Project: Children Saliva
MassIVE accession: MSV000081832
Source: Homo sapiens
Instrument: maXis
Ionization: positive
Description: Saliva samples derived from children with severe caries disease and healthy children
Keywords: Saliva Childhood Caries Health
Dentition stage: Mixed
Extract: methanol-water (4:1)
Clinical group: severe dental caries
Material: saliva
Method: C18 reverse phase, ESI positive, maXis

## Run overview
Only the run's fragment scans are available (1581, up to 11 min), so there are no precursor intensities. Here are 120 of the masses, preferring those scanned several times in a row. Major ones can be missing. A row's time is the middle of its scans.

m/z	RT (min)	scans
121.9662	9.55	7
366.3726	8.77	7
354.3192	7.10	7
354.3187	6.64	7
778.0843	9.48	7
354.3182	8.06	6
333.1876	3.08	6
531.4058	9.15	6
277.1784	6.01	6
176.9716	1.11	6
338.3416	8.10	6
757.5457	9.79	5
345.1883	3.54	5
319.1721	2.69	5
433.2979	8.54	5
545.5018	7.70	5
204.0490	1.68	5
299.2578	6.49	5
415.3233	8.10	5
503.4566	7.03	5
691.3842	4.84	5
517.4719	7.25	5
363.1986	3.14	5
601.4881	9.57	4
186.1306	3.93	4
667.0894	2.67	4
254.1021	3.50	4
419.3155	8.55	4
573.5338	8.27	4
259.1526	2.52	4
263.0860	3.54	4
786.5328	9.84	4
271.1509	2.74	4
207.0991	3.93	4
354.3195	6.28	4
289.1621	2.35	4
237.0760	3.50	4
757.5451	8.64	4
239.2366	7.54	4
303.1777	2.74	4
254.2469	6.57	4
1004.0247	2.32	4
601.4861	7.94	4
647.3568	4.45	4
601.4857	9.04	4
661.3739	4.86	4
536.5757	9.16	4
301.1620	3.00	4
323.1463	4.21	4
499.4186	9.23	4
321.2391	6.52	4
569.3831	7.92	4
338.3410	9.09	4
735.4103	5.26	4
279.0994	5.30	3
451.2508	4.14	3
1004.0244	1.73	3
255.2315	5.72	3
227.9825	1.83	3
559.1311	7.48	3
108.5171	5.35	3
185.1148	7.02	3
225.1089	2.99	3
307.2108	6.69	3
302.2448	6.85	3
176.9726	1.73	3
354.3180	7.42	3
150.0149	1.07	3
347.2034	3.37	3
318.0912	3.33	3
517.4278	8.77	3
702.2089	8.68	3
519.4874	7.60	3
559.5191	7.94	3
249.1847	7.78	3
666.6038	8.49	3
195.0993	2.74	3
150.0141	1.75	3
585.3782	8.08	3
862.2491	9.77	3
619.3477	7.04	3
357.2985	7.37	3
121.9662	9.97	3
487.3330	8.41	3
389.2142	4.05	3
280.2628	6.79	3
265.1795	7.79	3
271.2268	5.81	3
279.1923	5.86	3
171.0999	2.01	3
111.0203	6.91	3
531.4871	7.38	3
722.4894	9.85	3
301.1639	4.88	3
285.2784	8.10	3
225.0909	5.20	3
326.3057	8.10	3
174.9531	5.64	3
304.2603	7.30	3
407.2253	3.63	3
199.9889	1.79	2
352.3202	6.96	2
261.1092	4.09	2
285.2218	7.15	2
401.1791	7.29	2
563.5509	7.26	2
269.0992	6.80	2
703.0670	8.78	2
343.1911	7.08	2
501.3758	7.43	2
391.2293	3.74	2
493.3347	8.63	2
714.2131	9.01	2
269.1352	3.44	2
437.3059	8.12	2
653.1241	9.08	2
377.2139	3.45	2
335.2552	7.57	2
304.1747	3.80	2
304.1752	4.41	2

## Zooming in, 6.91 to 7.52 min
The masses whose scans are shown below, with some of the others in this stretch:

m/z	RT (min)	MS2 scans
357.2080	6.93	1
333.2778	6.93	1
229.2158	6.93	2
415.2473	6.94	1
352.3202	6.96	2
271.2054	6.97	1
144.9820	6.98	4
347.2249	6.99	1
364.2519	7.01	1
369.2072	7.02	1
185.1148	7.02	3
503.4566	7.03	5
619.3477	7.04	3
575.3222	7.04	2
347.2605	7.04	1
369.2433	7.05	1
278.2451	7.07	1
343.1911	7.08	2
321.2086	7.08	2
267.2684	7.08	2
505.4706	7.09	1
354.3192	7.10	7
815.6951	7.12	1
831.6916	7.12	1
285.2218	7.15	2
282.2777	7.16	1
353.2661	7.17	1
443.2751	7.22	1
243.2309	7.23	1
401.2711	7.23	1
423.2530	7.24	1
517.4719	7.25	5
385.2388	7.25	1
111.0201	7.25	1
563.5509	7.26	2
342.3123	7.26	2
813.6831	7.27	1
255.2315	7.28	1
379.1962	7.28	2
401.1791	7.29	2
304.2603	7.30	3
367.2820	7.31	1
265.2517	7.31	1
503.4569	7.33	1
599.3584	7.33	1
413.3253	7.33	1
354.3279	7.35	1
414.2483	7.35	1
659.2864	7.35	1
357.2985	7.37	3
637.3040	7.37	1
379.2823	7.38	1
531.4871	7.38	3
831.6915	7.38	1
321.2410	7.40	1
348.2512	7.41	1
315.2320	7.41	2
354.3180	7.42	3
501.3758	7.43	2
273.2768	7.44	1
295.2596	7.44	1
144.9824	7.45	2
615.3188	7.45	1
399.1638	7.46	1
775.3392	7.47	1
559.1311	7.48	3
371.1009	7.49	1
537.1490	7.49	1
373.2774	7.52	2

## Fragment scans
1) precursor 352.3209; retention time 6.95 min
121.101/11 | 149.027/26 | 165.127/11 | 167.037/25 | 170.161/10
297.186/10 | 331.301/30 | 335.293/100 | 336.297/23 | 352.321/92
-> Tentative composition C22H42NO2+.

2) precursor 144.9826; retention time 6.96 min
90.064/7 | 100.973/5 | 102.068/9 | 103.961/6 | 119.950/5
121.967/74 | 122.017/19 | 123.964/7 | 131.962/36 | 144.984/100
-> Reads as inorganic or metal-containing ion. A better scan would help confirm this.

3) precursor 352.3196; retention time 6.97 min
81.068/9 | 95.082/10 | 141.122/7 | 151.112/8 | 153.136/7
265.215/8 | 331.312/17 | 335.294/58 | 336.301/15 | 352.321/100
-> Tentative composition C22H42NO2+. A better scan would help confirm this.

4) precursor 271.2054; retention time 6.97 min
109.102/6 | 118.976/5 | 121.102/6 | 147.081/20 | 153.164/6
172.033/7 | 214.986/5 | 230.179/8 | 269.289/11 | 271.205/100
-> Tentative composition C19H27O+.

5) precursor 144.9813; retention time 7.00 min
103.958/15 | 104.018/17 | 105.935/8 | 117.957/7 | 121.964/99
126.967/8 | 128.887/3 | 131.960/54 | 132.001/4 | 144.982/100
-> Reads as inorganic or metal-containing ion.

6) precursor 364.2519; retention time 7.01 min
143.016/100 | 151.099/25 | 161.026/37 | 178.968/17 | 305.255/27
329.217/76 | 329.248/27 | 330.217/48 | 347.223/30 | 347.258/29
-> Tentative composition C18H38NO4S+.

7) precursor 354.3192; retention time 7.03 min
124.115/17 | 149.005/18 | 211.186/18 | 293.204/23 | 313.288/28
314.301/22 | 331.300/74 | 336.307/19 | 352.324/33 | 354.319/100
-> Losses from the precursor: H2O to 336.307.

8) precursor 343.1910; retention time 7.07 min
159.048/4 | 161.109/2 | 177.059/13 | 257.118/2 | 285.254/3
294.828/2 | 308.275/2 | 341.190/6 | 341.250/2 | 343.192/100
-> Likely formula C16H32O4S ([M+Na]+, ion C16H32NaO4S+). Another ion of the same compound would help confirm this.

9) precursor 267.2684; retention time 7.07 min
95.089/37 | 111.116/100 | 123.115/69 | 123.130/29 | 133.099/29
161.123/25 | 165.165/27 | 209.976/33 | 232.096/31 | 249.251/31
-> The ion is C18H35O+. Much of the strong signal is not assigned to this ion.

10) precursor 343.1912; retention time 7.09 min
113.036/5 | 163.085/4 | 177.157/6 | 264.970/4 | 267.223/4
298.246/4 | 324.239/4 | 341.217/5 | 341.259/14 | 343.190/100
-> The ion is C16H32NaO4S+. Another ion of the same compound would help confirm this.

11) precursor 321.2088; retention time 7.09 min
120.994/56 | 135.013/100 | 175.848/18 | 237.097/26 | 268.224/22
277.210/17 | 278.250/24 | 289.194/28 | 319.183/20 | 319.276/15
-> Elutes with scan 8, and together they fit one molecule, C16H32O4S, as [M+Na]+ there and [M+H]+ here. That would make the ion C16H33O4S+.

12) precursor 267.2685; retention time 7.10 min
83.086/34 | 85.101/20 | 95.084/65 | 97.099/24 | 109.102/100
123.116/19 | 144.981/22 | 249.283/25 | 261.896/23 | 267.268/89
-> Likely formula C18H34O ([M+H]+, ion C18H35O+).

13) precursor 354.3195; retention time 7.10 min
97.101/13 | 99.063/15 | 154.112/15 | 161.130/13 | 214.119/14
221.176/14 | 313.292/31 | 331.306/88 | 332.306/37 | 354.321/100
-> Small ions: 97.101 C7H13+.

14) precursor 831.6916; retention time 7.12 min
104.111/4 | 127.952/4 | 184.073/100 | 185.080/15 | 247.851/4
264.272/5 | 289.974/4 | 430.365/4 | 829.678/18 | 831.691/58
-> Tentative composition C47H96N2O7P+. A better scan would help confirm this.

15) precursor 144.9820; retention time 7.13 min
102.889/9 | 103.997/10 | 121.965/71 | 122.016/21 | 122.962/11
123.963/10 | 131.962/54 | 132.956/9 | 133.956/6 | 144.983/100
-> Reads as inorganic or metal-containing ion.

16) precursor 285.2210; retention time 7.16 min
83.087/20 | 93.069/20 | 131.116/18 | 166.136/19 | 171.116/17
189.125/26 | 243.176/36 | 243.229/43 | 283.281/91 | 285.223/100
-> Tentative composition C20H29O+.

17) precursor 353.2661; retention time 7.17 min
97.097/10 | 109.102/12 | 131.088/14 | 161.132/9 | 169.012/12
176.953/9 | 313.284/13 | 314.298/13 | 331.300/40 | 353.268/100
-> The ion is C19H38NaO4+. Another ion of the same compound would help confirm this.

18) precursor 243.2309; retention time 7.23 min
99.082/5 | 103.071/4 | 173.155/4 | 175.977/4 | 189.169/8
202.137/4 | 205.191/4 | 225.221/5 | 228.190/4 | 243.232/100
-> The ion is C15H31O2+. A better scan would help confirm this.

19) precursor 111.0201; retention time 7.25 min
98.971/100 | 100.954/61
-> Tentative composition C2H8O3P+. A better scan would help confirm this. Much of the strong signal is not assigned to this ion.

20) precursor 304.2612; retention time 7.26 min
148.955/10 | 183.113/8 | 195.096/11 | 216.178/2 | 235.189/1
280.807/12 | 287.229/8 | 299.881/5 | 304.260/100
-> The ion is C18H35NNaO+. Another ion of the same compound would help confirm this.

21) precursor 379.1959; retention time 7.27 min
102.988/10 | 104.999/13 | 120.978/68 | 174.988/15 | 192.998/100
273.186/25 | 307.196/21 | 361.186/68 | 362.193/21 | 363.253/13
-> Losses from the precursor: H2O to 361.186.

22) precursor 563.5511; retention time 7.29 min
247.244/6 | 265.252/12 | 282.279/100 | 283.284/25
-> Tentative composition C36H71N2O2+. A better scan would help confirm this.

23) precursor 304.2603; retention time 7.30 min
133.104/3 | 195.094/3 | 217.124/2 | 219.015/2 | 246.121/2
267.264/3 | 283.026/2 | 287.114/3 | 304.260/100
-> Tentative composition C18H35NNaO+. Another ion of the same compound would help confirm this.

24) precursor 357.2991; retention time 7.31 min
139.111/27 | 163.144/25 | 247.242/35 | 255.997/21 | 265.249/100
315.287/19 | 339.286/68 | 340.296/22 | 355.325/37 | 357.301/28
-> The ion is C21H41O4+. Much of the strong signal is not assigned to this ion.

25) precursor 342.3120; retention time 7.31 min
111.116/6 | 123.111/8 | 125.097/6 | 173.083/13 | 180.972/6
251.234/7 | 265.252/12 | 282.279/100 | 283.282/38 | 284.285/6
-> Small ions: 125.097 C8H13O+, 111.116 C8H15+.

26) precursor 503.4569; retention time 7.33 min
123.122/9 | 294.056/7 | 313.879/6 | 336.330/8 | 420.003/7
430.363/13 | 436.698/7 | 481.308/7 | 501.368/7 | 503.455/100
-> No confident match or formula.

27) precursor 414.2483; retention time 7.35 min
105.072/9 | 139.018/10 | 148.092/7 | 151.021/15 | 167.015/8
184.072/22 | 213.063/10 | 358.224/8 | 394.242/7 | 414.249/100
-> Losses from the precursor: HF to 394.242.

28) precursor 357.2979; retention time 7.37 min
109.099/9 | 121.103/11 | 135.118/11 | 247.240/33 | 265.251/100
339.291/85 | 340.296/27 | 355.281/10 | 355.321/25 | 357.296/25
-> Likely formula C21H40O4 ([M+H]+, ion C21H41O4+). A better scan would help confirm this.

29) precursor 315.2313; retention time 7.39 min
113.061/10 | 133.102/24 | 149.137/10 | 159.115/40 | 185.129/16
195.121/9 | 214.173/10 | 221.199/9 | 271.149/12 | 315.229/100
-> Tentative composition C21H31O2+.

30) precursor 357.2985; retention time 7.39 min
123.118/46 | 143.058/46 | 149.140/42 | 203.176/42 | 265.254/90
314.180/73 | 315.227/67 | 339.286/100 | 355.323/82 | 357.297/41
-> Tentative composition C21H41O4+. Much of the strong signal is not assigned to this ion.

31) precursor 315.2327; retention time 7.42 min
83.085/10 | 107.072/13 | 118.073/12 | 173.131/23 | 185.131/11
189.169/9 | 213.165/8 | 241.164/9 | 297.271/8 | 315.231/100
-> Likely formula C21H30O2 ([M+H]+, ion C21H31O2+).

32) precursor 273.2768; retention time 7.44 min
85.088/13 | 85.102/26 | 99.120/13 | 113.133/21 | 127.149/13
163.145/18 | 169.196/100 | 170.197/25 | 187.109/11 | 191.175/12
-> Not annotated.

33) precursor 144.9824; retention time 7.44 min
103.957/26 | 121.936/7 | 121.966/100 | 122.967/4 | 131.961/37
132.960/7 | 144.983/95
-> Reads as inorganic or metal-containing ion.

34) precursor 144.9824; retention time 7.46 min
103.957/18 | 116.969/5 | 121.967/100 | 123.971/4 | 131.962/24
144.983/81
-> Reads as inorganic or metal-containing ion.

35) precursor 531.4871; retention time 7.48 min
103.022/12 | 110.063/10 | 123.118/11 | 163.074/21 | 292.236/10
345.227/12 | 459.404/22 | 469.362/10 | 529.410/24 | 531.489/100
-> Tentative composition C34H63N2O2+. A better scan would help confirm this.

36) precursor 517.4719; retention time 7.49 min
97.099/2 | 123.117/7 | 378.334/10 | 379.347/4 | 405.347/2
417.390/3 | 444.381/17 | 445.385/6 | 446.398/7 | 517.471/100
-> Ranked ion formulas (unconfirmed): C33H61N2O2+ 0.33. Small ions: 123.117 C9H15+.

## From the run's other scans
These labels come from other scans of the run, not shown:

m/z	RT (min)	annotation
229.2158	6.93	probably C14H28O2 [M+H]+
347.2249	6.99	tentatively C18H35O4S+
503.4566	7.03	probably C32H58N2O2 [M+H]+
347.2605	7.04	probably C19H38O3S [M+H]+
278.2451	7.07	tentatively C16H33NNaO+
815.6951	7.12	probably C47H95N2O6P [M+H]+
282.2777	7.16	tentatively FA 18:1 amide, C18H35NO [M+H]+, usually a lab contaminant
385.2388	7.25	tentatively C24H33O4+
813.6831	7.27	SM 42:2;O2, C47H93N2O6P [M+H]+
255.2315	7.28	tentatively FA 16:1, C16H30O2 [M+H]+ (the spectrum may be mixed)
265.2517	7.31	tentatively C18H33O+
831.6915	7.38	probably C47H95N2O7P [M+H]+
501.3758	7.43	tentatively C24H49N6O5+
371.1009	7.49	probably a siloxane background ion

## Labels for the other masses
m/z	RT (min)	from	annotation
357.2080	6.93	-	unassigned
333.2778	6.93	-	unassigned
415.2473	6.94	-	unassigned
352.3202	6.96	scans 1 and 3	tentatively C22H42NO2+
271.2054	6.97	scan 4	tentatively C19H27O+
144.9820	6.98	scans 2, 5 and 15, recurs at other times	probably an inorganic or metal-containing ion (perhaps background, or a peak's tail)
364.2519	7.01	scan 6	tentatively C18H38NO4S+
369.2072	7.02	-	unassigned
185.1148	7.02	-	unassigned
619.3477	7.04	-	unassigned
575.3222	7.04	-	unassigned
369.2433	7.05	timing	probably [M+Na]+ of the molecule that gives 347.2605 (C19H38O3S)
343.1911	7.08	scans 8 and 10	probably C16H32O4S [M+Na]+
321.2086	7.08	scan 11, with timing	probably [M+H]+ of the molecule that gives 343.1911 (C16H32O4S)
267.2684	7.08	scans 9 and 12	probably C18H34O [M+H]+
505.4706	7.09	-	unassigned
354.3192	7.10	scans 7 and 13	unassigned
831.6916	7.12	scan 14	tentatively C47H96N2O7P+
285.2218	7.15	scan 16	tentatively C20H29O+
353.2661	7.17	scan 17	probably C19H38NaO4+
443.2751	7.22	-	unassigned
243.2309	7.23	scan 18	probably C15H31O2+
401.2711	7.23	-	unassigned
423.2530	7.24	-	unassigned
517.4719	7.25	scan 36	unassigned
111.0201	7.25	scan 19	tentatively C2H8O3P+ (the spectrum may be mixed)
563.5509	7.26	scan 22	tentatively C36H71N2O2+
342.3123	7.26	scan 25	unassigned
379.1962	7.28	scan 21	unassigned
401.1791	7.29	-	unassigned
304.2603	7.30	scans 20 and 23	probably C18H35NNaO+
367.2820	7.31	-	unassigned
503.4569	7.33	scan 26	unassigned
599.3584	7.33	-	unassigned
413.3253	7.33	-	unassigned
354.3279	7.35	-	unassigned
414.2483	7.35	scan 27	unassigned
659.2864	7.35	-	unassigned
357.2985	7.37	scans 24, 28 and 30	probably C21H40O4 [M+H]+
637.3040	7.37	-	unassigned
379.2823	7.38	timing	probably [M+Na]+ of the molecule that gives 357.2985 (C21H40O4)
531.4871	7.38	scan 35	tentatively C34H63N2O2+
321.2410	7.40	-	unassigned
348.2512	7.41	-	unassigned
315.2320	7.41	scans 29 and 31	probably C21H30O2 [M+H]+
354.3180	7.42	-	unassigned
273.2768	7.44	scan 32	unassigned
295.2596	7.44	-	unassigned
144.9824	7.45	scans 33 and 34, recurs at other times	probably an inorganic or metal-containing ion (perhaps background, or a peak's tail)
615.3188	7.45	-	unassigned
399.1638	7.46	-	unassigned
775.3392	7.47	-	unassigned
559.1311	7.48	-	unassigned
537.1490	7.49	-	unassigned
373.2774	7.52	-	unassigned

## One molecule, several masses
- At 7.04 min, 2 masses probably come from one molecule, C19H38O3S: 347.2605 [M+H]+ and 369.2433 [M+Na]+.
- At 7.08 min, 2 masses probably come from one molecule, C16H32O4S: 343.1911 [M+Na]+ and 321.2086 [M+H]+.
- At 7.37 min, 2 masses probably come from one molecule, C21H40O4: 357.2985 [M+H]+ and 379.2823 [M+Na]+.